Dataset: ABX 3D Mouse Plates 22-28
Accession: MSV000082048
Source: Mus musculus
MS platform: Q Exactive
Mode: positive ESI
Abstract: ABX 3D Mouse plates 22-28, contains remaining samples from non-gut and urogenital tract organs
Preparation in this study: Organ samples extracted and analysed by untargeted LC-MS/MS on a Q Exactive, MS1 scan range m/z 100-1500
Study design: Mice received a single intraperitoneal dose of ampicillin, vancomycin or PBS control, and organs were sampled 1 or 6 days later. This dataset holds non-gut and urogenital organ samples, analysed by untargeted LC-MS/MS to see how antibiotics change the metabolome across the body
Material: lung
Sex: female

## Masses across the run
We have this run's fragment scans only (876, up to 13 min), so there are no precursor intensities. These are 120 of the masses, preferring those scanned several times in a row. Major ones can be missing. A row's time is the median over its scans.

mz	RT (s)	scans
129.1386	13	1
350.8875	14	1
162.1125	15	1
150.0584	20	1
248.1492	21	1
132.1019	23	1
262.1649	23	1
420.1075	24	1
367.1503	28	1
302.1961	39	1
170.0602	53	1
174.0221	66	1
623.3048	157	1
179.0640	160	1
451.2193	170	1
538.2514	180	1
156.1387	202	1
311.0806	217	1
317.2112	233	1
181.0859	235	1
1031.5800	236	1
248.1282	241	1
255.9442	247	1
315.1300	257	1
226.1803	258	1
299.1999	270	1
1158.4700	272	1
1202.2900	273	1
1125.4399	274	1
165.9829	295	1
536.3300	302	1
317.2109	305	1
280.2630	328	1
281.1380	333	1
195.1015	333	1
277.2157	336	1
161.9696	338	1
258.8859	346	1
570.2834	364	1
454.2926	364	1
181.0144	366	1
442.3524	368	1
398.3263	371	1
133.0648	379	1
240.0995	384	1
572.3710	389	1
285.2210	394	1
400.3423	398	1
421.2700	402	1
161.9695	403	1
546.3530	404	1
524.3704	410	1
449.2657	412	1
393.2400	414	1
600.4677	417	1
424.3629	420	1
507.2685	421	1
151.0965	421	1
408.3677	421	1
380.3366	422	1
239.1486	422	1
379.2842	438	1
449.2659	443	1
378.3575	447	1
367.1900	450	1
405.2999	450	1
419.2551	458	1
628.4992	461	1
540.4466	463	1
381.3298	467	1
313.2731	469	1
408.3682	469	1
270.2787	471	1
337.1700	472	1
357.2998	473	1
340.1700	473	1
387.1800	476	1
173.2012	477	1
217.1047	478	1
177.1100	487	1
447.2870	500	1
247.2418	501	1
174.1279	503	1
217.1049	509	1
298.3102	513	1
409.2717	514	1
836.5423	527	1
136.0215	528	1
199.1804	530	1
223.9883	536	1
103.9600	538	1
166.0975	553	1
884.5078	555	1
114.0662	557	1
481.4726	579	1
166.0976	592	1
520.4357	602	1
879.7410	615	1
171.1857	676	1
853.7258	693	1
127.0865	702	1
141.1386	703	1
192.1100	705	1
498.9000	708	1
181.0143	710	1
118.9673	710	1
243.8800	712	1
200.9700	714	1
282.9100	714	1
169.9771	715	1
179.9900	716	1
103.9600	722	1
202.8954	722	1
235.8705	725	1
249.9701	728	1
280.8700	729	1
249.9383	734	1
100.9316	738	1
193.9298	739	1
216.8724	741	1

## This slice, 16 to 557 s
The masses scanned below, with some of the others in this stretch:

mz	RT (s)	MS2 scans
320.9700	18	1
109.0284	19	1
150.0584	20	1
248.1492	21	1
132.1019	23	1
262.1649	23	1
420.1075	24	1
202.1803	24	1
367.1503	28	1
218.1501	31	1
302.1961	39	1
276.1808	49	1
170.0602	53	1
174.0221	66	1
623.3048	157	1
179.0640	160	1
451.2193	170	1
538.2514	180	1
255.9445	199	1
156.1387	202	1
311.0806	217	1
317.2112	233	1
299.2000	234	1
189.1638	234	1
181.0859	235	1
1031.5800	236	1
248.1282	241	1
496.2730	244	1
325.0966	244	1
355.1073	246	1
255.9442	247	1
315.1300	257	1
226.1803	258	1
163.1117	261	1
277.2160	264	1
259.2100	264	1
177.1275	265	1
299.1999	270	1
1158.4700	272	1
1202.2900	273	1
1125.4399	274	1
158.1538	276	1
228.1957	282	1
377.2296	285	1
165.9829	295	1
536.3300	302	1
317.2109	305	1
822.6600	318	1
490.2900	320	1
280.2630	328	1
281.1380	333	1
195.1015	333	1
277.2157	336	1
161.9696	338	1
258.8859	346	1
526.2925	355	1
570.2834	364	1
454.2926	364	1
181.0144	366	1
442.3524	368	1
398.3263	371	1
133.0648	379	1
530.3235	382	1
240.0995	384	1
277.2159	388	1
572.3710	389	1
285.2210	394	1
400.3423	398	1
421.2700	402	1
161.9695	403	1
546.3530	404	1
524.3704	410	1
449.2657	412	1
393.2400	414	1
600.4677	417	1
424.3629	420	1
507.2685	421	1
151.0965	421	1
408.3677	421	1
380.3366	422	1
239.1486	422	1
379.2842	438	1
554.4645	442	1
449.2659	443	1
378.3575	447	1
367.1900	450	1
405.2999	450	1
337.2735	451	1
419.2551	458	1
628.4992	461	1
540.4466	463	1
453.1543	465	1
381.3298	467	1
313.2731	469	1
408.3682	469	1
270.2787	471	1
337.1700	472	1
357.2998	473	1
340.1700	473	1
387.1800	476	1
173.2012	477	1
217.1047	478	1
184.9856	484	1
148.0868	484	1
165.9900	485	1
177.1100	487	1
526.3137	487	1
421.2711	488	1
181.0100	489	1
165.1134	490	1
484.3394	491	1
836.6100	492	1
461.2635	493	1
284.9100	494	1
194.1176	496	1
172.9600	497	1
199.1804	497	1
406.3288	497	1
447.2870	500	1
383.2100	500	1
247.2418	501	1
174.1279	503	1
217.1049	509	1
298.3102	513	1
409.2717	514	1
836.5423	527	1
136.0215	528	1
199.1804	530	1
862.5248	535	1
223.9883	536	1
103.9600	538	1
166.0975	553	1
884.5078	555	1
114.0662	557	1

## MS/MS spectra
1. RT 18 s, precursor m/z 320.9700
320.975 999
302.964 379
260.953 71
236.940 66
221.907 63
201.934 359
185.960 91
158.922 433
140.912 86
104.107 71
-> Likely inorganic or metal-containing ion.

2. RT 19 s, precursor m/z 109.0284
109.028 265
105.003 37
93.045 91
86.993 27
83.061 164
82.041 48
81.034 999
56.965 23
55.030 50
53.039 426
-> Peaks explained: 81.034 C5H5O+, 53.039 C4H5+. The ion is C6H5O2+.
Candidates, with the chance of each:
27% 1,4-benzoquinone, O=C1C=CC(=O)C=C1 as [M+H]+
10% 5-Hydroxymethyl-2-furancarboxaldehyde, O=Cc1ccc(CO)o1 as [M+H-H2O]+
6% 1,2-Benzoquinone, O=C1C=CC=CC1=O as [M+H]+
57% other

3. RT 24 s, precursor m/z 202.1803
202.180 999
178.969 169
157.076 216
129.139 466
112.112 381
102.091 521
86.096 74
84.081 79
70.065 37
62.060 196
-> Fragments: 112.112 C7H14N+, 102.091 C5H12NO+, 62.060 C2H8NO+. The ion is C11H24NO2+.
Candidates for C11H23NO2 [M+H]+, with the chance of each:
42% 4-Hydroxy-1-(2-hydroxyethyl)-2,2,6,6-tetramethylpiperidine, CC1(C)CC(O)CC(C)(C)N1CCO
58% other

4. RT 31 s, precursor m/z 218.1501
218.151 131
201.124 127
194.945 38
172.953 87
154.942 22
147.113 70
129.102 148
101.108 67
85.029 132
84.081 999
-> Fragment formulas: 129.102 C6H13N2O+, 84.081 C5H10N+. The ion is C9H20N3O3+. Class: Carboxylic acids and derivatives.

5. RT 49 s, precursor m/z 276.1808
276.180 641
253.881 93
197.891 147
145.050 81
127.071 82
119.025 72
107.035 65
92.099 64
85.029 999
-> Fragments: 145.050 C6H9O4+, 85.029 C4H5O2+. The ion is C13H26NO5+. Class: Fatty Acyls.

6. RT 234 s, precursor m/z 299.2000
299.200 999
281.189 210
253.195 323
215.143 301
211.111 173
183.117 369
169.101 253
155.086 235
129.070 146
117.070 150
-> Assigned product ions: 281.189 C20H25O+, 253.195 C19H25+, 215.143 C15H19O+, 183.117 C14H15+, 169.101 C13H13+, 155.086 C12H11+. The ion is C20H27O2+.

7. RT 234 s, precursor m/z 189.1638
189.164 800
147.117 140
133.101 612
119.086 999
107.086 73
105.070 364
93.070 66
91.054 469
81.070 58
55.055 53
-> Assigned ions: 133.101 C10H13+, 119.086 C9H11+. The ion is C14H21+.

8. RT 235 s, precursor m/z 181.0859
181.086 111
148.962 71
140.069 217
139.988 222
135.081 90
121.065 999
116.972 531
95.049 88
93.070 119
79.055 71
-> Peaks explained: 135.081 C9H11O+, 121.065 C8H9O+, 95.049 C6H7O+, 93.070 C7H9+. The ion is C10H13O3+.

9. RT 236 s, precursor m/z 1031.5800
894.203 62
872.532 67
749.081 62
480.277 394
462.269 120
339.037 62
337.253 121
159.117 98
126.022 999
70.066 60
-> Fragments with one fitting formula: 159.117 C12H15+, 70.066 C4H8N+.

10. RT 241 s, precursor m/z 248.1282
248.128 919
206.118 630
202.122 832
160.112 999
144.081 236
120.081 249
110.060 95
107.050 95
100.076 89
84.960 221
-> Ion C14H18NO3+, likely [M+H]+ of C14H17NO3; structure open. Class: Carboxylic acids and derivatives.
Candidates for C14H17NO3 [M+H]+, with the chance of each:
44% 2-(4-oxopent-2-en-2-ylamino)-3-phenylpropanoic acid, CC(=O)C=C(C)NC(Cc1ccccc1)C(=O)O
56% other

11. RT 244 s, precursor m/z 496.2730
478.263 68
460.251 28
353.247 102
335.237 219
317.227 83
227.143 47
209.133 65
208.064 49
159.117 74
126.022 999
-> Fragment formulas: 353.247 C24H33O2+, 335.237 C24H31O+, 317.227 C24H29+, 126.022 C2H8NO3S+. Ion C26H42NO6S+, likely [M+H]+ of C26H41NO6S; structure open. Class: Steroids and steroid derivatives.

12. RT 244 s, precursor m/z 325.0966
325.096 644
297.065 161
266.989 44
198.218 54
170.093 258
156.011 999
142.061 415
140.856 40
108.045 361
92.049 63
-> Assigned ions: 170.093 C7H12N3O2+, 156.011 C6H6NO2S+, 142.061 C5H8N3O2+, 108.045 C6H6NO+. Ion C13H17N4O4S+, likely [M+H]+ of C13H16N4O4S; structure open. Class: Benzene and substituted derivatives.
Candidates for C13H16N4O4S [M+H]+, with the chance of each:
9% CCOc1nc(NS(=O)(=O)c2ccc(N)cc2)cc(OC)n1 (in silico)
5% CCOc1cc(NS(=O)(=O)c2ccc(N)cc2)nc(OC)n1 (in silico)
3% CCOc1cc(OC)nc(NS(=O)(=O)c2ccc(N)cc2)n1 (in silico)
83% other

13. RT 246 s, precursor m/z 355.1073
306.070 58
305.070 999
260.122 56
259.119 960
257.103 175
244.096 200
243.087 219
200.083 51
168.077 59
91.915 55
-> Fragments: 305.070 C13H13N4O3S+, 259.119 C13H15N4O2+. Ion C14H19N4O5S+, likely [M+H]+ of C14H18N4O5S; structure open.

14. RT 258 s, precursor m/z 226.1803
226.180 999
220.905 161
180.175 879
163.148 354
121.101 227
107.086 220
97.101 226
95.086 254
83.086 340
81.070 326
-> Peaks explained: 180.175 C12H22N+, 163.148 C12H19+, 83.086 C6H11+. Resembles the [M+H-H2O]+ spectrum of FA 13:1;O2 (m/z 227.1642); the precursor differs by +HN -O. Ion formula C13H24NO2+. Probably O replaced by NH (such as acid to amide); the site is not known. Treat the relationship as a lead only.

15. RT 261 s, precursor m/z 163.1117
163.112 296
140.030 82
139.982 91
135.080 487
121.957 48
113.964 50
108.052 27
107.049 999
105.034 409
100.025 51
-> Fragments: 135.080 C9H11O+, 107.049 C7H7O+, 105.034 C7H5O+. The ion is C11H15O+.

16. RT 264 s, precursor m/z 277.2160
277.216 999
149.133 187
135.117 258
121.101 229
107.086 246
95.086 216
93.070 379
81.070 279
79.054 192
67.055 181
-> Assigned ions: 135.117 C10H15+, 121.101 C9H13+, 107.086 C8H11+, 95.086 C7H11+, 93.070 C7H9+, 81.070 C6H9+. The ion is C18H29O2+.

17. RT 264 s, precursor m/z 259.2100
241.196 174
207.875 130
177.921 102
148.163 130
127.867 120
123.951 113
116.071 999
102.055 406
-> No annotation.

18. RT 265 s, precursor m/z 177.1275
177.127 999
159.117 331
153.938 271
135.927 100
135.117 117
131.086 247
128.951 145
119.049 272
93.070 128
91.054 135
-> Assigned product ions: 159.117 C12H15+, 131.086 C10H11+, 119.049 C8H7O+, 91.054 C7H7+. The ion is C12H17O+.
Candidates for C12H16O [M+H]+, with the chance of each:
4% 4-methyltricyclo[6.3.0.01,5]undec-3-en-6-one, CC1=CCC23CCCC2CC(=O)C13
3% 4a,8-dimethyl-2,3,4,7-tetrahydronaphthalen-1-one, CC1=C2C(=O)CCCC2(C)C=CC1
3% 8-methyltricyclo[5.4.0.01,8]undec-9-en-6-one, CC12C=CCC13CCCCC(=O)C23
90% other

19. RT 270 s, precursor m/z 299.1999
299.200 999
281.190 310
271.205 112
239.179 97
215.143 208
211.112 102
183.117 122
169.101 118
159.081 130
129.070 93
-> Assigned product ions: 281.190 C20H25O+, 215.143 C15H19O+. The ion is C20H27O2+.

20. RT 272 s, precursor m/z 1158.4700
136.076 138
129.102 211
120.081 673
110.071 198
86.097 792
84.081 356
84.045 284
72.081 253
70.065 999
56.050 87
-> Fragments with one fitting formula: 120.081 C8H10N+, 86.097 C5H12N+, 84.081 C5H10N+, 84.045 C4H6NO+, 70.065 C4H8N+. Commonly read as 120.081 (phenylalanine immonium), 86.097 (leucine or isoleucine immonium), 84.081 (lysine or pipecolate immonium), though other structures fit.

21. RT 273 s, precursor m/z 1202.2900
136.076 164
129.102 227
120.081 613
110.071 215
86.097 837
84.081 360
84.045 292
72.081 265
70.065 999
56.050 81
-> Fragments with one fitting formula: 120.081 C8H10N+, 86.097 C5H12N+, 84.081 C5H10N+, 84.045 C4H6NO+, 70.065 C4H8N+. Commonly read as 120.081 (phenylalanine immonium), 86.097 (leucine or isoleucine immonium), 84.081 (lysine or pipecolate immonium), though other structures fit.

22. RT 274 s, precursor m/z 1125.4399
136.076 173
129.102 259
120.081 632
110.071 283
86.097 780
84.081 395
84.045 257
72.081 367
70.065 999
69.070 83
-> Fragments with one fitting formula: 120.081 C8H10N+, 86.097 C5H12N+, 84.081 C5H10N+, 72.081 C4H10N+, 70.065 C4H8N+. Commonly read as 120.081 (phenylalanine immonium), 86.097 (leucine or isoleucine immonium), 84.081 (lysine or pipecolate immonium), though other structures fit.

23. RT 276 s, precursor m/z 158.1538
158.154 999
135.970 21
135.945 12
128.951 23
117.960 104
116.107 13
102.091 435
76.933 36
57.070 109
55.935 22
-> Fragment formulas: 102.091 C5H12NO+, 57.070 C4H9+. Ion C9H20NO+, likely [M+H]+ of C9H19NO; structure open.

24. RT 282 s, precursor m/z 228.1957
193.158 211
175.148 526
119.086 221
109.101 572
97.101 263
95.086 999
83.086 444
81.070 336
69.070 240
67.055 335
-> Assigned ions: 175.148 C13H19+, 109.101 C8H13+, 95.086 C7H11+, 83.086 C6H11+. The ion is C13H26NO2+.

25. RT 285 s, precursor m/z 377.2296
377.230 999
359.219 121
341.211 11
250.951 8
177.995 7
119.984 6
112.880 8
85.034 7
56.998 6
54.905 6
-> Fragment formulas: 359.219 C20H32NaO4+, 56.998 C2HO2+. The ion is C20H34NaO5+.

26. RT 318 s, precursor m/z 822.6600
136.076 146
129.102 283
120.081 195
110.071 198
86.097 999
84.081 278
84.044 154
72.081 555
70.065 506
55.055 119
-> Fragments with one fitting formula: 129.102 C6H13N2O+, 86.097 C5H12N+, 84.081 C5H10N+, 72.081 C4H10N+, 70.065 C4H8N+. Commonly read as 86.097 (leucine or isoleucine immonium), 84.081 (lysine or pipecolate immonium), 70.065 (proline immonium), though other structures fit.

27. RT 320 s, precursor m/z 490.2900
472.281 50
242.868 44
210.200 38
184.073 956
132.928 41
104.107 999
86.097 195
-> Assigned ions: 472.281 C24H43NO6P+, 184.073 C5H15NO4P+, 104.107 C5H14NO+, 86.097 C5H12N+. Ion C24H45NO7P+, likely [M+H]+ of C24H44NO7P; structure open. Class: Glycerophospholipids.

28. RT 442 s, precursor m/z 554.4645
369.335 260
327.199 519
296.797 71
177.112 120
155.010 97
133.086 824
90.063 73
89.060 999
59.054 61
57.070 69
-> Fragments with one fitting formula: 133.086 C6H13O3+, 89.060 C4H9O2+, 57.070 C4H9+. Commonly read as 133.086 (polyethylene glycol unit), 89.060 (polyethylene glycol unit), though other structures fit.

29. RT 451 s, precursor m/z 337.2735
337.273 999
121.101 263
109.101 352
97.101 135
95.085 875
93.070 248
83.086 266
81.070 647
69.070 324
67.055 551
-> Peaks explained: 95.085 C7H11+, 81.070 C6H9+, 67.055 C5H7+. A weak lead: MG 18:2, C21H38O4, [M+H-H2O]+.

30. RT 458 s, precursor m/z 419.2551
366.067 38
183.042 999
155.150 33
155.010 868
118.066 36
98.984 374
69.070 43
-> Ranked ion formulas (unconfirmed): C21H40O6P+, score 0.62; C26H36NaO3+, score 0.12. Top candidate: [M+H]+ of C21H39O6P. If C21H40O6P+: assigned product ions: 183.042 C5H12O5P+, 155.010 C3H8O5P+.

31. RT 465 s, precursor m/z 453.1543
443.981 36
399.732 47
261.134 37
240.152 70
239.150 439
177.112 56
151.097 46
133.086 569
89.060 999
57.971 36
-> Assigned ions: 133.086 C6H13O3+, 89.060 C4H9O2+. Ion C25H25O8+; neutral C25H24O8, RDBE 14; structure open.

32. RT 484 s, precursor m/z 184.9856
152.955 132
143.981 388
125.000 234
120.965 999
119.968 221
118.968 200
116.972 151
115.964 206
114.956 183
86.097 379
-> Likely inorganic or metal-containing ion.

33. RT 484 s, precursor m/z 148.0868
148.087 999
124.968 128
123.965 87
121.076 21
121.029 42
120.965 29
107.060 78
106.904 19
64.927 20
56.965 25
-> Assigned ions: 121.076 C7H9N2+, 107.060 C6H7N2+. Best ion formula, uncertain: C8H10N3+.

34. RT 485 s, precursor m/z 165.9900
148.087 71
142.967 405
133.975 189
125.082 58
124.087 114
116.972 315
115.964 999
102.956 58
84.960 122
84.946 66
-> Likely inorganic or metal-containing ion.

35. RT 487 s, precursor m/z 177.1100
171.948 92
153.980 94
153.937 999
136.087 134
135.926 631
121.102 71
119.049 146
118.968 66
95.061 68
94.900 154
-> Fragments with one fitting formula: 95.061 C5H7N2+.

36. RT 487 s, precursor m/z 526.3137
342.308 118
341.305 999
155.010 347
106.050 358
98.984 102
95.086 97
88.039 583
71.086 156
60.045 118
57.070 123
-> Peaks explained: 341.305 C21H41O3+, 155.010 C3H8O5P+, 106.050 C3H8NO3+, 88.039 C3H6NO2+, 71.086 C5H11+, 57.070 C4H9+. A weak lead: LPS 18:0, C24H48NO9P, [M+H]+.

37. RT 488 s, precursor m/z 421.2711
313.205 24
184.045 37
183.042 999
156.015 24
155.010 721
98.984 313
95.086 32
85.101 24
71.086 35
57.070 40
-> Assigned ions: 183.042 C5H12O5P+, 155.010 C3H8O5P+, 98.984 H4O4P+. Best ion formula, uncertain: C21H42O6P+.

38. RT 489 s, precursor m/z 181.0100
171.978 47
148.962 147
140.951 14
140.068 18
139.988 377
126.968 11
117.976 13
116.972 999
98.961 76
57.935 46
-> Likely inorganic or metal-containing ion.

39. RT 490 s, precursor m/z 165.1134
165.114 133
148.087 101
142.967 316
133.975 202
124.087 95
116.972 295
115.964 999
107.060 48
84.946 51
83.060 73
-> Best ion formula, uncertain: C8H13N4+. This scan alone may not settle the call. Some main peaks are unassigned, so the spectrum may be mixed.

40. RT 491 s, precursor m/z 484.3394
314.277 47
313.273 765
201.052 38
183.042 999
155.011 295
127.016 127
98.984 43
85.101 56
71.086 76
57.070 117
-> Best ion formula, uncertain: C23H51NO7P+. Another ion of the same compound would help confirm this.

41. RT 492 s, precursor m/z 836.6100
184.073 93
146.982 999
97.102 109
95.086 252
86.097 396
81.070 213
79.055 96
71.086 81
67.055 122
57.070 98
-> A weak lead: PC 38:2, C46H88NO8P, [M+Na]+. Another ion of the same compound would help confirm this.

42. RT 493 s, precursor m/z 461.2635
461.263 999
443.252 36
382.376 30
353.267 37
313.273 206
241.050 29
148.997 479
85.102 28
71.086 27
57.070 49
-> Fragment formulas: 353.267 C19H38NaO4+, 313.273 C19H37O3+, 148.997 C2H7NaO4P+, 57.070 C4H9+. [M+Na]+ of C21H43O7P; a weak lead is CCCCCCCCCCCCCCCC(=O)OCC(O)COP(=O)(O)OCC or something close to it.

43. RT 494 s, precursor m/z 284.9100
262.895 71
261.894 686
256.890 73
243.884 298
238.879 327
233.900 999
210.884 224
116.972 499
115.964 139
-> Likely inorganic or metal-containing ion.

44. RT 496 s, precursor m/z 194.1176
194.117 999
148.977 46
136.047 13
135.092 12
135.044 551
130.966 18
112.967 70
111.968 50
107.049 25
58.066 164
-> The ion is C11H16NO2+. This scan alone may not settle the call.
Candidates for C11H16NO2 [M]+, with the chance of each:
47% (4-carboxyphenyl)methyl-trimethylazanium, C[N+](C)(C)Cc1ccc(C(=O)O)cc1
53% other

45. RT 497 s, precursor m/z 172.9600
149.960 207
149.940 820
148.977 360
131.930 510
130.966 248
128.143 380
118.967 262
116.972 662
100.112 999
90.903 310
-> Likely inorganic or metal-containing ion.

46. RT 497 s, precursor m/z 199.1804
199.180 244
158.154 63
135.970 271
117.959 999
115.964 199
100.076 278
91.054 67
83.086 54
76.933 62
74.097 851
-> Fragments: 158.154 C9H20NO+, 100.076 C5H10NO+, 91.054 C7H7+, 74.097 C4H12N+. Ion C11H23N2O+, likely [M+H]+ of C11H22N2O; structure open. Some main peaks are unassigned, so the spectrum may be mixed.

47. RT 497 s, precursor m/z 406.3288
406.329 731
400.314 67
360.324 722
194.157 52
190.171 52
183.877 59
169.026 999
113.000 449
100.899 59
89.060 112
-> Best ion formula, uncertain: C23H45NNaO3+. This scan alone may not settle the call.

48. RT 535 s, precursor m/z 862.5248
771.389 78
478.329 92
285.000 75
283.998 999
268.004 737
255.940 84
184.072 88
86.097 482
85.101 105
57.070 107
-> Fragments with one fitting formula: 86.097 C5H12N+, 85.101 C6H13+, 57.070 C4H9+.

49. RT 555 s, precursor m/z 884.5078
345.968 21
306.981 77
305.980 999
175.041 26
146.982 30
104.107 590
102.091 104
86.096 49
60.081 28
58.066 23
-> Fragments with one fitting formula: 104.107 C5H14NO+, 102.091 C5H12NO+. Commonly read as 104.107 (choline), though other structures fit.

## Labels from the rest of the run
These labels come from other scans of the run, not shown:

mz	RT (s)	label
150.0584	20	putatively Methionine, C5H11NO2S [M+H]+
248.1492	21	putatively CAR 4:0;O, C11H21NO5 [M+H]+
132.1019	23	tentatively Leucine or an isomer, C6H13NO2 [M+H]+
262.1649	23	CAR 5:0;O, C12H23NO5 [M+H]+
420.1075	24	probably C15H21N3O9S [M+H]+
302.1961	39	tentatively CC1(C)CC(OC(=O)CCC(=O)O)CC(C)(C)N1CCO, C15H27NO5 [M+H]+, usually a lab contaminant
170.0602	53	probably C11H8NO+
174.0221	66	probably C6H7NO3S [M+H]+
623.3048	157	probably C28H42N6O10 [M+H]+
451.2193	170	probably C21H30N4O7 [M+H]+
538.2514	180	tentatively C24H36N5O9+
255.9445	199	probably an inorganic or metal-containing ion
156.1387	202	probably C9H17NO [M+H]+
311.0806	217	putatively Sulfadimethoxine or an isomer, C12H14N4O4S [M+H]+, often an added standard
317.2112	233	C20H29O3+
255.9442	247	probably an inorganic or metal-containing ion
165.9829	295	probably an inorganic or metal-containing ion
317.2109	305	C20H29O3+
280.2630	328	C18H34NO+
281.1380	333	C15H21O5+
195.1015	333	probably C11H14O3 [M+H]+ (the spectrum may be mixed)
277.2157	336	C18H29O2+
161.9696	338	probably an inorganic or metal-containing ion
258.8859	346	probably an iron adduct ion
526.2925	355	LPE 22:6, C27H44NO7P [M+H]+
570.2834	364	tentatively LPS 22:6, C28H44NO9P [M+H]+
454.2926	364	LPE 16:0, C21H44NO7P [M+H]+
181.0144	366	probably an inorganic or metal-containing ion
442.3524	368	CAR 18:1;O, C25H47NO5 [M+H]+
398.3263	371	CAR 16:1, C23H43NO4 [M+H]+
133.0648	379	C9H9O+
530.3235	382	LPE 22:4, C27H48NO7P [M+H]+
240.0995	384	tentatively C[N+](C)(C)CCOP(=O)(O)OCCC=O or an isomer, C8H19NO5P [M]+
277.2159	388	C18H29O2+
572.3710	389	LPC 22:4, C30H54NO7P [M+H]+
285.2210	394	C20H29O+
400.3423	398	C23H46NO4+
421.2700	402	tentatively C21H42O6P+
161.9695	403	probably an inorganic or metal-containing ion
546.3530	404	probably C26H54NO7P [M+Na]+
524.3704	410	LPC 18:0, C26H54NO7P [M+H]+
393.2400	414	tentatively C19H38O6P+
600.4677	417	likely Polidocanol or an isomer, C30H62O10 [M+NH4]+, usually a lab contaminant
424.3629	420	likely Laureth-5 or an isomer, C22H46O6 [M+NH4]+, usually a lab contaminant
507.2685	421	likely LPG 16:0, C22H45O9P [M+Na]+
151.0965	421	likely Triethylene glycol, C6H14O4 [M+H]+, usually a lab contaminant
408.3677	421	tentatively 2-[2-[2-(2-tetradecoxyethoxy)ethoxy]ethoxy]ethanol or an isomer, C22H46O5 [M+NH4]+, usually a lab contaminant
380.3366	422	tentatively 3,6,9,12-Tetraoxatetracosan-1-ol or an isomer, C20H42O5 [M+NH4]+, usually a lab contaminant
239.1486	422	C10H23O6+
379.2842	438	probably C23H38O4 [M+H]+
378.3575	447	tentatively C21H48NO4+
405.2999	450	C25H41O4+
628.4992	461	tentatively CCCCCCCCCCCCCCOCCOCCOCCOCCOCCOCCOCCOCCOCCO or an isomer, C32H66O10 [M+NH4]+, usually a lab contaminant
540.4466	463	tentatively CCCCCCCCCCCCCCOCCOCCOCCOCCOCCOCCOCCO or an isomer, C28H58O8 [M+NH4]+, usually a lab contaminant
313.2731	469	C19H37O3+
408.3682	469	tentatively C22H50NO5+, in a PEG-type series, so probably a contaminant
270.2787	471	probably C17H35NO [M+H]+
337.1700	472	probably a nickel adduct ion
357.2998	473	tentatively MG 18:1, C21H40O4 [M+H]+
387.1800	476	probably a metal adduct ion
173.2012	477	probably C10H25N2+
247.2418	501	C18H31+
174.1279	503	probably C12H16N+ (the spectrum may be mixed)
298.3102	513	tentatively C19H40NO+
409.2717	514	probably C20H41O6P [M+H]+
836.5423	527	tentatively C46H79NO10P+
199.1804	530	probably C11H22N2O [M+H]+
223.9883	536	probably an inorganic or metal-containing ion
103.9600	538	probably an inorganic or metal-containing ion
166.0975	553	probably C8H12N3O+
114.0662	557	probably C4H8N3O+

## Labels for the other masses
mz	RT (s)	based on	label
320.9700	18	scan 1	probably an inorganic or metal-containing ion
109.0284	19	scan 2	C6H5O2+
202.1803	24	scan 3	C11H24NO2+
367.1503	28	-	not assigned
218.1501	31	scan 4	C9H20N3O3+
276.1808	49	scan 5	C13H26NO5+
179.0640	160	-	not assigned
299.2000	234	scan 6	C20H27O2+
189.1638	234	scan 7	C14H21+
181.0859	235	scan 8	C10H13O3+
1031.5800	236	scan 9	not assigned
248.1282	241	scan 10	probably C14H17NO3 [M+H]+
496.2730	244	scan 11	probably C26H41NO6S [M+H]+
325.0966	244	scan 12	probably C13H16N4O4S [M+H]+
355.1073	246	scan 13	probably C14H18N4O5S [M+H]+
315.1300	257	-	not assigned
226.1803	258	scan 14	C13H24NO2+
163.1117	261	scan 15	C11H15O+
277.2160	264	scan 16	C18H29O2+
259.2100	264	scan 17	not assigned
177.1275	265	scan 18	C12H17O+
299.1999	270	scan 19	C20H27O2+
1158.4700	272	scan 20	not assigned
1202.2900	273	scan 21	not assigned
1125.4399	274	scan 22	not assigned
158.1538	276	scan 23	probably C9H19NO [M+H]+
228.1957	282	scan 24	C13H26NO2+
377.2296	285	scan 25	C20H34NaO5+
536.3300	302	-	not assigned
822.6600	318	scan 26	not assigned
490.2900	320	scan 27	probably C24H44NO7P [M+H]+
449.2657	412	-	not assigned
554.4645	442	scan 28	not assigned
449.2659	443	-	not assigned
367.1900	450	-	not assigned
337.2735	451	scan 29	tentatively MG 18:2, C21H38O4 [M+H-H2O]+
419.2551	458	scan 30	not assigned
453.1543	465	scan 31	C25H25O8+
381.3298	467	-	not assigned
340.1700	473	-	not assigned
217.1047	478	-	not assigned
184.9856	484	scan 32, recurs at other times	probably an inorganic or metal-containing ion (perhaps background, or a peak's tail)
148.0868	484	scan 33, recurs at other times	tentatively C8H10N3+ (perhaps background, or a peak's tail)
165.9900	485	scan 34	probably an inorganic or metal-containing ion
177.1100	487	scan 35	not assigned
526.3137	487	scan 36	tentatively LPS 18:0, C24H48NO9P [M+H]+
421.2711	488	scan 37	tentatively C21H42O6P+
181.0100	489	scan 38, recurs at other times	probably an inorganic or metal-containing ion (perhaps background, or a peak's tail)
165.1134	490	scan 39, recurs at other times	tentatively C8H13N4+ (the spectrum may be mixed) (perhaps background, or a peak's tail)
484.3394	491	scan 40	tentatively C23H51NO7P+
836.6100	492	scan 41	tentatively PC 38:2, C46H88NO8P [M+Na]+
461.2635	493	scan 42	tentatively CCCCCCCCCCCCCCCC(=O)OCC(O)COP(=O)(O)OCC or an isomer, C21H43O7P [M+Na]+
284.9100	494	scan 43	probably an inorganic or metal-containing ion
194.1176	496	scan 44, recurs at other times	probably C11H16NO2+ (perhaps background, or a peak's tail)
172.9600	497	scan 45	probably an inorganic or metal-containing ion
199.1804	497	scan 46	probably C11H22N2O [M+H]+ (the spectrum may be mixed)
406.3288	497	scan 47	tentatively C23H45NNaO3+
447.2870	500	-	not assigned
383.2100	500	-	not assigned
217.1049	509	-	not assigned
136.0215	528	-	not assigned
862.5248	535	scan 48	not assigned
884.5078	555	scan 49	not assigned